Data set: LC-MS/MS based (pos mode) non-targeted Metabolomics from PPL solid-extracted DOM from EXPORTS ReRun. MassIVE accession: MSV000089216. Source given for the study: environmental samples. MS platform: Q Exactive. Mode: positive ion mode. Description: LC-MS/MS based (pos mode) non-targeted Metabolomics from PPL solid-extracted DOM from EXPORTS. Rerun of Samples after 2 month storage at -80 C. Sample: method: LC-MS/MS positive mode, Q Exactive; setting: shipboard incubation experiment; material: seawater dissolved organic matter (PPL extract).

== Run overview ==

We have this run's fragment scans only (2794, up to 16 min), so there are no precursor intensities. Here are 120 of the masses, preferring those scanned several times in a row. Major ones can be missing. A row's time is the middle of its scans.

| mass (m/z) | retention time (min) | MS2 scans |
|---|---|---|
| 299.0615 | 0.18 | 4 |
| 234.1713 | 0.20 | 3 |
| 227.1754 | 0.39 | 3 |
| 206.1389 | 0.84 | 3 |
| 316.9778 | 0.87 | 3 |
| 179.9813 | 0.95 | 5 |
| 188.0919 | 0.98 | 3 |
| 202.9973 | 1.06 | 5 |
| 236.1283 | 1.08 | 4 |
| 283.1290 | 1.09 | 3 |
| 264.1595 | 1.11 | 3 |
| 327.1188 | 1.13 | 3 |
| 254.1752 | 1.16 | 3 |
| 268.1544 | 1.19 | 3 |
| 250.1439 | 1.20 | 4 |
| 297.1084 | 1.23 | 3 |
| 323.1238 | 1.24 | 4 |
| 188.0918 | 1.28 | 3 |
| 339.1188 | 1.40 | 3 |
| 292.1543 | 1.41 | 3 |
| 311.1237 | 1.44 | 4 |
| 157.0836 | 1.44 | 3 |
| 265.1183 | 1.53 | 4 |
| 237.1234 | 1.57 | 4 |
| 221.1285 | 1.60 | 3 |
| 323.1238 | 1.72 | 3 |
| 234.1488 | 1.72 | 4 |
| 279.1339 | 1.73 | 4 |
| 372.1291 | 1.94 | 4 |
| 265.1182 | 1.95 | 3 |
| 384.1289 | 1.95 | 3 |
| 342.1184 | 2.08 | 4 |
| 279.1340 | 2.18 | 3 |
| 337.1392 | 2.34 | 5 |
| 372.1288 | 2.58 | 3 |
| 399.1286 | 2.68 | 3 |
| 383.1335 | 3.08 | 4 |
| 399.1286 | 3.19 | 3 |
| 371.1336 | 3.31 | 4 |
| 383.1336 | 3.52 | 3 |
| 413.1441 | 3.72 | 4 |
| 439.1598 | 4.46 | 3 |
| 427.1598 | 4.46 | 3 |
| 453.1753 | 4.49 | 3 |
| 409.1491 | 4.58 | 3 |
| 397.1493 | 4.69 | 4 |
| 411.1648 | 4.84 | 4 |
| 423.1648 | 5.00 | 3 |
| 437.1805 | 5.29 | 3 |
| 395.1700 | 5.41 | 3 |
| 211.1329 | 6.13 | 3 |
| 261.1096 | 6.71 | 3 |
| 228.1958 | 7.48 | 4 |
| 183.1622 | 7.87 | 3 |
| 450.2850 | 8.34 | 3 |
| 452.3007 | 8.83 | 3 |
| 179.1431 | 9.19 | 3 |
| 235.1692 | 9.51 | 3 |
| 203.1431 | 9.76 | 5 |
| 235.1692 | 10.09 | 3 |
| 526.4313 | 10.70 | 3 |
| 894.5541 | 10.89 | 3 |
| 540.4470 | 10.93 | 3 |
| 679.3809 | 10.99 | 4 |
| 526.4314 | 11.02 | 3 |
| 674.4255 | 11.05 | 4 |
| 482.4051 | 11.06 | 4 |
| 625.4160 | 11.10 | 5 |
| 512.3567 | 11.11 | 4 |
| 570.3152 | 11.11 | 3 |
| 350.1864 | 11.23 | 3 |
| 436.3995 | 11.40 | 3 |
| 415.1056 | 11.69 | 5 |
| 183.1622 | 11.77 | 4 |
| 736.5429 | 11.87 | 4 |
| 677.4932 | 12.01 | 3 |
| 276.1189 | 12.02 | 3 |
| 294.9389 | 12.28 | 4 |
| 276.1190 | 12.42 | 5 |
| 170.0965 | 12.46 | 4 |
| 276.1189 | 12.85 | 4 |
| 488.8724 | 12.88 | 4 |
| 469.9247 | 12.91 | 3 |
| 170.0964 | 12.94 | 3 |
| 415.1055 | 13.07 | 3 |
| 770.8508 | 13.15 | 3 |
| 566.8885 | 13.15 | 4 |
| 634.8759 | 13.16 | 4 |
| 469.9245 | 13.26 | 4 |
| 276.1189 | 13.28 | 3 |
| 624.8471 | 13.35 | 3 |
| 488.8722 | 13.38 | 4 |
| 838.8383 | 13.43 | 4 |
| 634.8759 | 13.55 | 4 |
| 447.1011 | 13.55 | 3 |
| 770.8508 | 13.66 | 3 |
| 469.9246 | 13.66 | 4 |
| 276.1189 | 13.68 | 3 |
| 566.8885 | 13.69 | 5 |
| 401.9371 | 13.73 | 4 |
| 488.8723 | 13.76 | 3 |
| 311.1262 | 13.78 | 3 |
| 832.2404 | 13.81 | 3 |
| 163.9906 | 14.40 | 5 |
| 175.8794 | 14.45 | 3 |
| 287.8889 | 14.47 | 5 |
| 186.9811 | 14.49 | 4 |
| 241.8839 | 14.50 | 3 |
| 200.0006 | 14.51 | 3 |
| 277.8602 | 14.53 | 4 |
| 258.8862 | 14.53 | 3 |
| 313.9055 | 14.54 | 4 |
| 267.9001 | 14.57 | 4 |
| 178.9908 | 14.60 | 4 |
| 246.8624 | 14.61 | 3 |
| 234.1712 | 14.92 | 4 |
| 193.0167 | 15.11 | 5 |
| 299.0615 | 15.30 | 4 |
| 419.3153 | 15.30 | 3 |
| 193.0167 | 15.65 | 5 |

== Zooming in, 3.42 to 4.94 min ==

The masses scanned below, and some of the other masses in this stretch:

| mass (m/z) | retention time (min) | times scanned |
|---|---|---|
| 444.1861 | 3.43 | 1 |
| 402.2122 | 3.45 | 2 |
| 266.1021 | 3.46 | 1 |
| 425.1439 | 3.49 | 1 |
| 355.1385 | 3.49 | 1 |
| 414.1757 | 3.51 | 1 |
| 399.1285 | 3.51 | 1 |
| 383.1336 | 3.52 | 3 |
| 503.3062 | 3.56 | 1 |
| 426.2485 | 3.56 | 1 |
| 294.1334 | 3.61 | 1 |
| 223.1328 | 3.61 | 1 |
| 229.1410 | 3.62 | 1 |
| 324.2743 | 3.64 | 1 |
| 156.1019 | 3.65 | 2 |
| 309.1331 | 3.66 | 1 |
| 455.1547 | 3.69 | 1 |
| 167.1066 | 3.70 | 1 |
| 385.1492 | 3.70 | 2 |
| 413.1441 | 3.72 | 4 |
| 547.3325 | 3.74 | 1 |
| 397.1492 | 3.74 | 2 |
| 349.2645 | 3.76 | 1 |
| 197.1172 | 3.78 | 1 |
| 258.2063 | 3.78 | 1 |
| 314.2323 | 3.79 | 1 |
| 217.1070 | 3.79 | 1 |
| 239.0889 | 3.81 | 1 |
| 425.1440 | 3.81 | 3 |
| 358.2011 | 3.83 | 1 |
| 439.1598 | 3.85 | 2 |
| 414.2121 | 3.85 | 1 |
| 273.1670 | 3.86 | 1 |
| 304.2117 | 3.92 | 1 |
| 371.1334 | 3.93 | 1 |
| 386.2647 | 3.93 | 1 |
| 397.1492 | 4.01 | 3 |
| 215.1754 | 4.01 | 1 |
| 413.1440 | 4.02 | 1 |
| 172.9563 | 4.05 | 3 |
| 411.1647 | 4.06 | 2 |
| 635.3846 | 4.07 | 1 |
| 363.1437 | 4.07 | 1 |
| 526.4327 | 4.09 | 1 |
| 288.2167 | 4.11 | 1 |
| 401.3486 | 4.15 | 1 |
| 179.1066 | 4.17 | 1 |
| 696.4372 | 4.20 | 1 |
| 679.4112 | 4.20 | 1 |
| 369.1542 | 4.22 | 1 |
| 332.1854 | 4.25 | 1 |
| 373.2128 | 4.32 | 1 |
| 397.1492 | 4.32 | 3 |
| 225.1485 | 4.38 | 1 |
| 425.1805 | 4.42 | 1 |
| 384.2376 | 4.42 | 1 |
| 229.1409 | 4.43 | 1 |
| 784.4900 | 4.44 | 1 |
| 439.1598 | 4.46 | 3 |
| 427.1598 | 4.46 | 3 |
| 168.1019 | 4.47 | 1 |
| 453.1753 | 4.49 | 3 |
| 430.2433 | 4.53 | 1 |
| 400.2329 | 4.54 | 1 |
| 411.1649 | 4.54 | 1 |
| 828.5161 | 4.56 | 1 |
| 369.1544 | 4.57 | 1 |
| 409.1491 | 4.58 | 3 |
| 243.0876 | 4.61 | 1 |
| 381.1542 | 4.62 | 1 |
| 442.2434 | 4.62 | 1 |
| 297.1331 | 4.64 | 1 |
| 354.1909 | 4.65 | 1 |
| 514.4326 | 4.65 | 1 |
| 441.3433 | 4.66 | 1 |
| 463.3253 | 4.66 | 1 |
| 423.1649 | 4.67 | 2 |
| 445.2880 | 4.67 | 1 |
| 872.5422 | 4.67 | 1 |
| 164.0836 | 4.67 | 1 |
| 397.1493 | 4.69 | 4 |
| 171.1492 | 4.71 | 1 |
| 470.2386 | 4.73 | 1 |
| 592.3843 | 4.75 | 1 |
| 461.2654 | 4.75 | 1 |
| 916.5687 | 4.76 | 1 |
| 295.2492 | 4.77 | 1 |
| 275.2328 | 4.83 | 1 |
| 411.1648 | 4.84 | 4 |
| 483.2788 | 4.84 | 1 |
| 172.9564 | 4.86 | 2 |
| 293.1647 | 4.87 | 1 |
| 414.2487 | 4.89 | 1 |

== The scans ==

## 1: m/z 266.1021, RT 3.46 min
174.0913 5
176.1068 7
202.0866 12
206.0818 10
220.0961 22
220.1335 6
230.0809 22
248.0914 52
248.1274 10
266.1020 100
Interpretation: Tentative composition C13H16NO5+. This ion alone may not settle the call.
Peaks: 174.0913 = C11H12NO+ (C2H4O4 lost) | 176.1068 = C11H14NO+ (C2H2O4 lost) | 202.0866 = C12H12NO2+ (CH2O2 + H2O lost) | 206.0818 = C11H12NO3+ (C2H4O2 lost) | 230.0809 = C13H12NO3+ (2 H2O lost) | 248.0914 = C13H14NO4+ (H2O lost) | 266.1020 = precursor

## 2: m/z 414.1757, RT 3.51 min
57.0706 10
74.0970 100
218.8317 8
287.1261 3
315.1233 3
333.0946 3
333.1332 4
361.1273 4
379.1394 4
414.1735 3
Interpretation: The ion is C19H28NO9+.
Peaks: 57.0706 = C4H9+ | 379.1394 = C19H23O8+ (H2O + NH3 lost) | 414.1735 = precursor

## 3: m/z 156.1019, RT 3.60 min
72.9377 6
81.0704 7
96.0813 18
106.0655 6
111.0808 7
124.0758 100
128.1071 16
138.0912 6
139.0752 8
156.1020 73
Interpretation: The ion is C8H14NO2+.
Peaks: 81.0704 = C6H9+ (C2H5NO2 lost) | 96.0813 = C6H10N+ (C2H4O2 lost) | 106.0655 = C7H8N+ | 111.0808 = C7H11O+ (CH3NO lost) | 124.0758 = C7H10NO+ (CH4O lost) | 128.1071 = C7H14NO+ (CO lost) | 138.0912 = C8H12NO+ (H2O lost) | 139.0752 = C8H11O2+ (NH3 lost) | 156.1020 = precursor

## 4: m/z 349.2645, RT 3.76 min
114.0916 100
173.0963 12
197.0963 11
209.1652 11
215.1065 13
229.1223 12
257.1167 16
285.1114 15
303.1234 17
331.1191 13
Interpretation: Fragments with one fitting formula: 114.0916 C6H12NO+.

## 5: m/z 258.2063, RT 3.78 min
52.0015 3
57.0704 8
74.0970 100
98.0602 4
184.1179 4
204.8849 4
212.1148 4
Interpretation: Tentative composition C14H28NO3+.
Peaks: 57.0704 = C4H9+ | 74.0970 = C4H12N+ (C10H16O3 lost)
Candidates for C14H27NO3 [M+H]+, with the chance of each: 10-(butylamino)-10-oxodecanoic acid, CCCCNC(=O)CCCCCCCCC(=O)O (0.16) | something else (0.84)

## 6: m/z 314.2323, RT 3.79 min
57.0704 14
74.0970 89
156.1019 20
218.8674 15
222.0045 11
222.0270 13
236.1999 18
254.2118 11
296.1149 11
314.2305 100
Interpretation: Precursor loses C2H4O2 to 254.2118. Fragments with one fitting formula: 156.1019 C8H14NO2+, 74.0970 C4H12N+, 57.0704 C4H9+. Tentative formulas, best first: C17H32NO4+ 0.48.

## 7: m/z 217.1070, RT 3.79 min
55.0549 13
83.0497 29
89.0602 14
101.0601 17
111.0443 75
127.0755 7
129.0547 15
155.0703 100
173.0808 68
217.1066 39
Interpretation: Tentatively Lactone G (AA-DEG), O=C1CCCCC(=O)OCCOCCO1 (C10H16O5, [M+H]+).
Peaks: 55.0549 = C4H7+ (C6H10O5 lost) | 83.0497 = C5H7O+ (C5H10O4 lost) | 89.0602 = C4H9O2+ (C6H8O3 lost) | 101.0601 = C5H9O2+ (C5H8O3 lost) | 111.0443 = C6H7O2+ (C4H10O3 lost) | 127.0755 = C7H11O2+ (C3H6O3 lost) | 129.0547 = C6H9O3+ (C4H8O2 lost) | 155.0703 = C8H11O3+ (C2H6O2 lost) | 173.0808 = C8H13O4+ (C2H4O lost) | 217.1066 = precursor
Candidates for C10H16O5 [M+H]+, with the chance of each: Lactone G (AA-DEG), O=C1CCCCC(=O)OCCOCCO1 (0.52) | something else (0.48)

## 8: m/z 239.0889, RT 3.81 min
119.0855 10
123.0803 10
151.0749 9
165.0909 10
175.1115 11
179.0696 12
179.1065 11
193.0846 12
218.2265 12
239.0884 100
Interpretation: Appears at about the same time as scan 7, and the two masses fit one molecule, C10H16O5, as [M+H]+ there and [M+Na]+ here. The ion is then C10H16NaO5+.
Peaks: 119.0855 = C9H11+ | 123.0803 = C8H11O+ (C2H5NaO4 lost) | 151.0749 = C9H11O2+ | 165.0909 = C10H13O2+ | 193.0846 = C9H14NaO3+ (CH2O2 lost) | 239.0884 = precursor

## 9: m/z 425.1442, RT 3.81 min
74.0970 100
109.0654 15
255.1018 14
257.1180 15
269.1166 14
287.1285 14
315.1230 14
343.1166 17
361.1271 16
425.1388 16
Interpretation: Tentative composition C20H25O10+.
Peaks: 109.0654 = C7H9O+ | 255.1018 = C16H15O3+ (C4H10O7 lost) | 257.1180 = C16H17O3+ (C4H8O7 lost) | 287.1285 = C17H19O4+ (C3H6O6 lost) | 315.1230 = C18H19O5+ (C2H6O5 lost)
Candidates for C20H24O10 [M+H]+, with the chance of each: Pasakbumin b, CC1=CC(=O)C(O)C2(C)C1CC1OC(=O)C(O)C3(O)C4(CO4)C(O)C4(O)OCC13C42 (0.15) | something else (0.85)

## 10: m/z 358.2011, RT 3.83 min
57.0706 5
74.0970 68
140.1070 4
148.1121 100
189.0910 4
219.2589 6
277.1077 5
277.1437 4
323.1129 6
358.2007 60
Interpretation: Tentative composition C21H28NO4+.
Peaks: 57.0706 = C4H9+ | 74.0970 = C4H12N+ | 148.1121 = C10H14N+ | 189.0910 = C12H13O2+ (C9H15NO2 lost) | 358.2007 = precursor

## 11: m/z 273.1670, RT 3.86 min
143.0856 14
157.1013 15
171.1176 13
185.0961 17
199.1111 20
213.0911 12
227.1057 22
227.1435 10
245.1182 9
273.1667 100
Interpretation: The ion is C12H26NaO5+. This ion alone may not settle the call.

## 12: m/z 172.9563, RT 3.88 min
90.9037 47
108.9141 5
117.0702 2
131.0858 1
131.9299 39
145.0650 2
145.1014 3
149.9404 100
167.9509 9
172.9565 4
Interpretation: Likely inorganic or metal-containing ion.

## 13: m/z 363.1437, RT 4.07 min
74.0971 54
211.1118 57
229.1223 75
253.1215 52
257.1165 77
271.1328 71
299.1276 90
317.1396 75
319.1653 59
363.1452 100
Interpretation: Ion C19H23O7+, likely [M+H]+ of C19H22O7; structure open.
Peaks: 211.1118 = C15H15O+ (C4H8O6 lost) | 229.1223 = C15H17O2+ (C4H6O5 lost) | 271.1328 = C17H19O3+ (C2H4O4 lost) | 299.1276 = C18H19O4+ (CH2O2 + H2O lost) | 317.1396 = C18H21O5+ (CH2O2 lost) | 363.1452 = precursor
Candidates for C19H22O7 [M+H]+, with the chance of each: Nagilactone C, CC(C)c1oc(=O)cc2c1C(O)C1OC(=O)C3(C)C(O)C4OC4C2(C)C13 (0.12) | something else (0.88)

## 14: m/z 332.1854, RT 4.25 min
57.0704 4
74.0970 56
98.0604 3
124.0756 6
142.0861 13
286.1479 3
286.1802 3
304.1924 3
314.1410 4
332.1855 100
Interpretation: The ion is C19H26NO4+.
Peaks: 57.0704 = C4H9+ | 74.0970 = C4H12N+ | 98.0604 = C5H8NO+ | 124.0756 = C7H10NO+ | 142.0861 = C7H12NO2+ (C12H14O2 lost) | 286.1802 = C18H24NO2+ (CH2O2 lost) | 304.1924 = C18H26NO3+ (CO lost) | 332.1855 = precursor

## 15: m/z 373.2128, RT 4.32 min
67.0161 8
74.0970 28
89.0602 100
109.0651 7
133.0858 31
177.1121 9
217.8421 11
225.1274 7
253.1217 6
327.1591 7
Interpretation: Fragments with one fitting formula: 133.0858 C6H13O3+, 109.0651 C7H9O+, 89.0602 C4H9O2+, 74.0970 C4H12N+. Often a marker: 133.0858 (polyethylene glycol unit), 89.0602 (polyethylene glycol unit); isomers are possible.

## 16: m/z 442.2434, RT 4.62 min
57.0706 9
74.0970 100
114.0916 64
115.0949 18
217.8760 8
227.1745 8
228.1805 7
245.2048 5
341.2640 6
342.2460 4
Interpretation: Fragments with one fitting formula: 114.0916 C6H12NO+, 74.0970 C4H12N+.

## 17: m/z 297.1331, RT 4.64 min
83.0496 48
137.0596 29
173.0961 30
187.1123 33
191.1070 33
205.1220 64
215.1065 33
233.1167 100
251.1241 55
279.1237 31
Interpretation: Ion C15H21O6+, likely [M+H]+ of C15H20O6; structure open.
Peaks: 83.0496 = C5H7O+ | 137.0596 = C8H9O2+ (C7H12O4 lost) | 173.0961 = C12H13O+ (C3H8O5 lost) | 187.1123 = C13H15O+ (C2H6O5 lost) | 191.1070 = C12H15O2+ (C3H6O4 lost) | 205.1220 = C13H17O2+ (C2H4O4 lost) | 215.1065 = C14H15O2+ | 279.1237 = C15H19O5+ (H2O lost)

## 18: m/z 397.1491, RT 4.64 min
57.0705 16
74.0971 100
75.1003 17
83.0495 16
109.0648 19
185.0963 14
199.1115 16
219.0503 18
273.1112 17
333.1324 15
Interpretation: Ion C19H25O9+, likely [M+H]+ of C19H24O9; structure open.
Peaks: 57.0705 = C4H9+ | 83.0495 = C5H7O+ | 109.0648 = C7H9O+ | 185.0963 = C13H13O+ | 199.1115 = C14H15O+ (C5H10O8 lost) | 219.0503 = C8H11O7+ (C11H14O2 lost)

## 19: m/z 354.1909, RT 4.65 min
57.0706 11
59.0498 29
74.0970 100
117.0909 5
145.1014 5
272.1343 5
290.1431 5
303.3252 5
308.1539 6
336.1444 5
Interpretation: The ion is C18H28NO6+.
Peaks: 57.0706 = C4H9+ | 59.0498 = C3H7O+ | 117.0909 = C6H13O2+ | 145.1014 = C11H13+

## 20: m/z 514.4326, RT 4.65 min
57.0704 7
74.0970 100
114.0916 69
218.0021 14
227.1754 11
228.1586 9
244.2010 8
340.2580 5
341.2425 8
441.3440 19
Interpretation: Fragments with one fitting formula: 114.0916 C6H12NO+, 74.0970 C4H12N+, 57.0704 C4H9+.

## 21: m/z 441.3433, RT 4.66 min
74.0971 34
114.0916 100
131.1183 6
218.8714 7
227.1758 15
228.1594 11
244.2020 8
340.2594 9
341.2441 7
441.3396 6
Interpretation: Tentative composition C23H45N4O4+.
Peaks: 74.0971 = C4H12N+ | 114.0916 = C6H12NO+ | 131.1183 = C6H15N2O+ | 227.1758 = C12H23N2O2+ | 228.1594 = C12H22NO3+ | 244.2020 = C12H26N3O2+ (C11H19NO2 lost) | 340.2594 = C18H34N3O3+ (C5H11NO lost) | 341.2441 = C18H33N2O4+ (C5H12N2 lost) | 441.3396 = precursor

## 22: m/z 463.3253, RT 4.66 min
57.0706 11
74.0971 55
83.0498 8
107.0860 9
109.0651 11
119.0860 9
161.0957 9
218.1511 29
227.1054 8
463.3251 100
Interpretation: Fragments with one fitting formula: 119.0860 C9H11+, 109.0651 C7H9O+, 107.0860 C8H11+, 83.0498 C5H7O+, 74.0971 C4H12N+.

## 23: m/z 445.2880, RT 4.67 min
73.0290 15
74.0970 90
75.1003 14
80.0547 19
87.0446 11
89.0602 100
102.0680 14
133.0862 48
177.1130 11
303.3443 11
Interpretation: Fragments with one fitting formula: 133.0862 C6H13O3+, 89.0602 C4H9O2+, 87.0446 C4H7O2+, 74.0970 C4H12N+, 73.0290 C3H5O2+. Often a marker: 133.0862 (polyethylene glycol unit), 89.0602 (polyethylene glycol unit); isomers are possible.

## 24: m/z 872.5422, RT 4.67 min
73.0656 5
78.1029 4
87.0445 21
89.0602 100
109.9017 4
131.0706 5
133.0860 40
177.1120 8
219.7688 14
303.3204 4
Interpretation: Likely OCCOCCOCCOCCOCCOCCOCCOCCOCCOCCOCCOCCOCCOCCOCCOCCOCCOCCOCCO (C38H78O20, [M+NH4]+). Likely class: Organooxygen compounds.
Peaks: 73.0656 = C4H9O+ | 87.0445 = C4H7O2+ | 89.0602 = C4H9O2+ (piece *CCOCCO) | 131.0706 = C6H11O3+ | 133.0860 = C6H13O3+ (piece *CCOCCOCCO) | 177.1120 = C8H17O4+ (piece *CCOCCOCCOCCO)
Candidates for C38H78O20 [M+NH4]+, with the chance of each: OCCOCCOCCOCCOCCOCCOCCOCCOCCOCCOCCOCCOCCOCCOCCOCCOCCOCCOCCO (0.72) | something else (0.28)

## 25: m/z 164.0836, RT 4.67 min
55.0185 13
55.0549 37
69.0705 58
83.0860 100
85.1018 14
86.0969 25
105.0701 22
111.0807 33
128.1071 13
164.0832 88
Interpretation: Precursor loses HCl to 128.1071. Fragments with one fitting formula: 128.1071 C7H14NO+, 111.0807 C7H11O+, 105.0701 C8H9+, 86.0969 C5H12N+, 85.1018 C6H13+, 83.0860 C6H11+, 69.0705 C5H9+. Often a marker: 86.0969 (leucine or isoleucine immonium); isomers are possible.

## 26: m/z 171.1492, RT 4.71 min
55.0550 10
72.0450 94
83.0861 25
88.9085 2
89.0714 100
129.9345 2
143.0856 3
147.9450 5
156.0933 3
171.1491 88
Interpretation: Ion C9H19N2O+, likely [M+H]+ of C9H18N2O; structure open.
Peaks: 55.0550 = C4H7+ (C5H12N2O lost) | 72.0450 = C3H6NO+ (C6H13N lost) | 83.0861 = C6H11+ (C3H8N2O lost) | 89.0714 = C3H9N2O+ (C6H10 lost) | 171.1491 = precursor
Candidates for C9H18N2O [M+H]+, with the chance of each: 3-Cyclohexyl-1,1-dimethylurea, CN(C)C(=O)NC1CCCCC1 (0.14) | something else (0.86)

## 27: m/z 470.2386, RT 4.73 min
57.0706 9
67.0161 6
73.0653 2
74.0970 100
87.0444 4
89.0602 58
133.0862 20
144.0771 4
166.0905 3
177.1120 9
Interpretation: Fragments with one fitting formula: 133.0862 C6H13O3+, 89.0602 C4H9O2+, 74.0970 C4H12N+. Often a marker: 133.0862 (polyethylene glycol unit), 89.0602 (polyethylene glycol unit); isomers are possible.

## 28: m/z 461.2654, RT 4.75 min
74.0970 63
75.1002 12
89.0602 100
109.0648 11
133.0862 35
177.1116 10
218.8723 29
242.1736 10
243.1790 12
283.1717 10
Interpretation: Fragments with one fitting formula: 133.0862 C6H13O3+, 109.0648 C7H9O+, 89.0602 C4H9O2+, 74.0970 C4H12N+. Often a marker: 133.0862 (polyethylene glycol unit), 89.0602 (polyethylene glycol unit); isomers are possible.

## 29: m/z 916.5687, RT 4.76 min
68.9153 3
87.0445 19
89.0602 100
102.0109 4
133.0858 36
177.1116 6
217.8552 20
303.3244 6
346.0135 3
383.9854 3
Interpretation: Likely OCCOCCOCCOCCOCCOCCOCCOCCOCCOCCOCCOCCOCCOCCOCCOCCOCCOCCOCCOCCO (C40H82O21, [M+NH4]+). Likely class: Organooxygen compounds.
Peaks: 87.0445 = C4H7O2+ | 89.0602 = C4H9O2+ (piece *CCOCCO) | 133.0858 = C6H13O3+ (piece *CCOCCOCCO) | 177.1116 = C8H17O4+ (piece *CCOCCOCCOCCO)
Candidates for C40H82O21 [M+NH4]+, with the chance of each: OCCOCCOCCOCCOCCOCCOCCOCCOCCOCCOCCOCCOCCOCCOCCOCCOCCOCCOCCOCCO (0.75) | something else (0.25)

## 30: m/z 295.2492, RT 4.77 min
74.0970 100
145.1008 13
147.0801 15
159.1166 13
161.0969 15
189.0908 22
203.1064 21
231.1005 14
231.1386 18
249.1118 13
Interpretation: Fragments with one fitting formula: 74.0970 C4H12N+.

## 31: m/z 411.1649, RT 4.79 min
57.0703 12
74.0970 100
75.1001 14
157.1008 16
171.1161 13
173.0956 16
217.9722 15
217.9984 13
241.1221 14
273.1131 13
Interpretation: Ion C20H27O9+, likely [M+H]+ of C20H26O9; structure open.
Peaks: 57.0703 = C4H9+ | 157.1008 = C12H13+ | 173.0956 = C12H13O+ | 241.1221 = C16H17O2+ (C4H10O7 lost) | 273.1131 = C16H17O4+ (C4H10O5 lost)

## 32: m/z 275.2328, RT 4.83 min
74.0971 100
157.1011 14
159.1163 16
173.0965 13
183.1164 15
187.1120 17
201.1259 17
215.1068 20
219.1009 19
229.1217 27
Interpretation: Fragments with one fitting formula: 74.0971 C4H12N+.

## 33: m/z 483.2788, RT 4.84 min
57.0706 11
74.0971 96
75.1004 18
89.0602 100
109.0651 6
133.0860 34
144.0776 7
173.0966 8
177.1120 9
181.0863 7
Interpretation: Fragments with one fitting formula: 133.0860 C6H13O3+, 109.0651 C7H9O+, 89.0602 C4H9O2+. Often a marker: 133.0860 (polyethylene glycol unit), 89.0602 (polyethylene glycol unit); isomers are possible.

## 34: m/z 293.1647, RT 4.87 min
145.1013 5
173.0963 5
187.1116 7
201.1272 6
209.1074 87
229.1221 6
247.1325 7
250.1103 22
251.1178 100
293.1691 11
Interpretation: Tentative composition C19H21N2O+.
Peaks: 145.1013 = C11H13+ (C8H8N2O lost) | 173.0963 = C12H13O+ (C7H8N2 lost) | 187.1116 = C13H15O+ (C6H6N2 lost) | 201.1272 = C14H17O+ (C5H4N2 lost) | 209.1074 = C14H13N2+ (C5H8O lost) | 250.1103 = C16H14N2O+• | 251.1178 = C16H15N2O+ (C3H6 lost)

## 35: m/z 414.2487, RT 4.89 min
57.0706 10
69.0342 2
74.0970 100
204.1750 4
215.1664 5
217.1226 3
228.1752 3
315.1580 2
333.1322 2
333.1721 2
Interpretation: Tentative composition C21H36NO7+. This ion alone may not settle the call.
Peaks: 57.0706 = C4H9+ | 74.0970 = C4H12N+ | 204.1750 = C14H22N+

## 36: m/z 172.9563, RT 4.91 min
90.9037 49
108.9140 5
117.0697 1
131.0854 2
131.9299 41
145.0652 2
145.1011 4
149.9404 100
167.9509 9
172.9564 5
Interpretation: Likely inorganic or metal-containing ion.

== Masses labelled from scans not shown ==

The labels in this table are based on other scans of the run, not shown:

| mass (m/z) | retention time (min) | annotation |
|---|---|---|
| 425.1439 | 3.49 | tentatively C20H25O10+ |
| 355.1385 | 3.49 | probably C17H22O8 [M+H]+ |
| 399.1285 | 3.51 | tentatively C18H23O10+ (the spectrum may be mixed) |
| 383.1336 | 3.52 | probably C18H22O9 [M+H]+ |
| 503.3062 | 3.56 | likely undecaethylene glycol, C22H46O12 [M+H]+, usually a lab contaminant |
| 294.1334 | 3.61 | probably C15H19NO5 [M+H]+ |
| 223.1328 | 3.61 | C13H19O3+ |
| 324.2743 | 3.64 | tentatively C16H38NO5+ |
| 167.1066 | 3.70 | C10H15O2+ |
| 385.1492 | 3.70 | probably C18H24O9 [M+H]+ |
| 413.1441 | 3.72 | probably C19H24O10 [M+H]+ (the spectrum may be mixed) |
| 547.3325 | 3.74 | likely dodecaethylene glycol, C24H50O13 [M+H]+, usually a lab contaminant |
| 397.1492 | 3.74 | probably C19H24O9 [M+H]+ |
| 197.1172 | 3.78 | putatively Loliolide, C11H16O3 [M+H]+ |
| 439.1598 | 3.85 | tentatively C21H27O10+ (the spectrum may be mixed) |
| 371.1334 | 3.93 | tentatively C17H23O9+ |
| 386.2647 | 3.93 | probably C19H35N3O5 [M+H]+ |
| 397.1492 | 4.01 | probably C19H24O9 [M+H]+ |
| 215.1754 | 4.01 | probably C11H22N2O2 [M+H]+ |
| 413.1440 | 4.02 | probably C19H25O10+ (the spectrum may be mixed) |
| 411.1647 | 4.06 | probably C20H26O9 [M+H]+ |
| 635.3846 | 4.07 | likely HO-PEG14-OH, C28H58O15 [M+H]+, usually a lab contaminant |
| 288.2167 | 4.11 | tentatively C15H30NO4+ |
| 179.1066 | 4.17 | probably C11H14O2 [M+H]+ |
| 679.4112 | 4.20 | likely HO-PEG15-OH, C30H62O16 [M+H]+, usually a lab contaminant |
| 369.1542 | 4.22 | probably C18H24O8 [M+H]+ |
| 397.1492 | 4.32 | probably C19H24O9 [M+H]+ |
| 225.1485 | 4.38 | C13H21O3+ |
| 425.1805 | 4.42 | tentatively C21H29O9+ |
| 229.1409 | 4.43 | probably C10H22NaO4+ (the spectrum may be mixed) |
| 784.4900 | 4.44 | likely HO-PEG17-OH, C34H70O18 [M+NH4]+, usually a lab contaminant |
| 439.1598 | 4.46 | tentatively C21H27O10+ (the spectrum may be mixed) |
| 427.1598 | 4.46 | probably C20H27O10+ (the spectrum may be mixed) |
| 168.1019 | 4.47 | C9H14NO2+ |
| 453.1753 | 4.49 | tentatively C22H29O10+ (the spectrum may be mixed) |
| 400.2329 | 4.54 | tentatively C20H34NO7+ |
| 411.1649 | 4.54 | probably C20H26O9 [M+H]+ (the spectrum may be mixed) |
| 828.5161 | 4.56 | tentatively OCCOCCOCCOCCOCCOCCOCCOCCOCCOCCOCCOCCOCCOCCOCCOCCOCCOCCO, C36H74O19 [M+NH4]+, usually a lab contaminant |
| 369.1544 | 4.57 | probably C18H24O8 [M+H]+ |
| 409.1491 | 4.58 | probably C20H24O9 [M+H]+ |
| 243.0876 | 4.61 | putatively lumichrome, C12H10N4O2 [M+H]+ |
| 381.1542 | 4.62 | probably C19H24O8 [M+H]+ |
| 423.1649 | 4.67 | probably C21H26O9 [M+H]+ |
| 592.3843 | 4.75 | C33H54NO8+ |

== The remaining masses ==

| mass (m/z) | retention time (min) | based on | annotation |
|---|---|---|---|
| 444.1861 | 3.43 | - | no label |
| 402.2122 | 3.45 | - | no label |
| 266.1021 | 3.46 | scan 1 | tentatively C13H16NO5+ |
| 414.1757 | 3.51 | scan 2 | C19H28NO9+ |
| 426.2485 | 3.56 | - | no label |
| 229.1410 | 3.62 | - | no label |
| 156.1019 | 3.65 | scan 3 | C8H14NO2+ |
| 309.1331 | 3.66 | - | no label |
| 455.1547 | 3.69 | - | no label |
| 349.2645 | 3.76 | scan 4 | no label |
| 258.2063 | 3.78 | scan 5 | tentatively C14H28NO3+ |
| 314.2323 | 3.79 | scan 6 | no label |
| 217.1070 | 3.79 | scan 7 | tentatively Lactone G (AA-DEG), C10H16O5 [M+H]+, usually a lab contaminant |
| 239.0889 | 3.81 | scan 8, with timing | probably [M+Na]+ of the molecule that gives 217.1070 (tentatively Lactone G (AA-DEG)), usually a lab contaminant |
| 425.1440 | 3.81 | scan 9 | tentatively C20H25O10+ |
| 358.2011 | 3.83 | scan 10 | tentatively C21H28NO4+ |
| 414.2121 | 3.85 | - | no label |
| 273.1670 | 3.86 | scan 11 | probably C12H26NaO5+ |
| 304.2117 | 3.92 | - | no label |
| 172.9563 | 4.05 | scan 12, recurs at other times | probably an inorganic or metal-containing ion (perhaps background, or a peak's tail) |
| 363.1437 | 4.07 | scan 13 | probably C19H22O7 [M+H]+ |
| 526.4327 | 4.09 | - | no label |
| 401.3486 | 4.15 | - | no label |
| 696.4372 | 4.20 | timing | probably [M+NH4]+ of the molecule that gives 679.4112 (likely HO-PEG15-OH), usually a lab contaminant |
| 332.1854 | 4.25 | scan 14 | C19H26NO4+ |
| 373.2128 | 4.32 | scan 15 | no label |
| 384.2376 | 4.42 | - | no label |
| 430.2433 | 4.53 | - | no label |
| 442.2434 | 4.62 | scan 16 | no label |
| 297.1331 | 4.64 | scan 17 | probably C15H20O6 [M+H]+ |
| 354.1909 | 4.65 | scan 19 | C18H28NO6+ |
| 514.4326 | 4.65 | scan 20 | no label |
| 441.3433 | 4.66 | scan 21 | tentatively C23H45N4O4+ |
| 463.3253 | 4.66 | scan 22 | no label |
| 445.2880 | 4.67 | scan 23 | no label |
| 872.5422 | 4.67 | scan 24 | likely OCCOCCOCCOCCOCCOCCOCCOCCOCCOCCOCCOCCOCCOCCOCCOCCOCCOCCOCCO, C38H78O20 [M+NH4]+, usually a lab contaminant |
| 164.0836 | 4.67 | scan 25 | no label |
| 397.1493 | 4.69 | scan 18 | probably C19H24O9 [M+H]+ |
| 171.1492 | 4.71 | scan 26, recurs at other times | probably C9H18N2O [M+H]+ (perhaps background, or a peak's tail) |
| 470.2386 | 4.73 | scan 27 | no label |
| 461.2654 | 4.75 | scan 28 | no label |
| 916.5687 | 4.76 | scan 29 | likely OCCOCCOCCOCCOCCOCCOCCOCCOCCOCCOCCOCCOCCOCCOCCOCCOCCOCCOCCOCCO, C40H82O21 [M+NH4]+, usually a lab contaminant |
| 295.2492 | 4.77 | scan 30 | no label |
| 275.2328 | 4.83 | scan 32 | no label |
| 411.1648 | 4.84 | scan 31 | probably C20H26O9 [M+H]+ |
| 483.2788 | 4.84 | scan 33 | no label |
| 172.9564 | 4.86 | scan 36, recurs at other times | probably an inorganic or metal-containing ion (perhaps background, or a peak's tail) |
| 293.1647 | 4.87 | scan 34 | tentatively C19H21N2O+ |
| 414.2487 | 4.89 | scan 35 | tentatively C21H36NO7+ |

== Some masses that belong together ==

- At 3.79 min, 2 masses probably come from one molecule, tentatively Lactone G (AA-DEG) (C10H16O5), usually a lab contaminant: 217.1070 [M+H]+ and 239.0889 [M+Na]+.
- At 4.20 min, 2 masses probably come from one molecule, likely HO-PEG15-OH (C30H62O16), usually a lab contaminant: 679.4112 [M+H]+ and 696.4372 [M+NH4]+.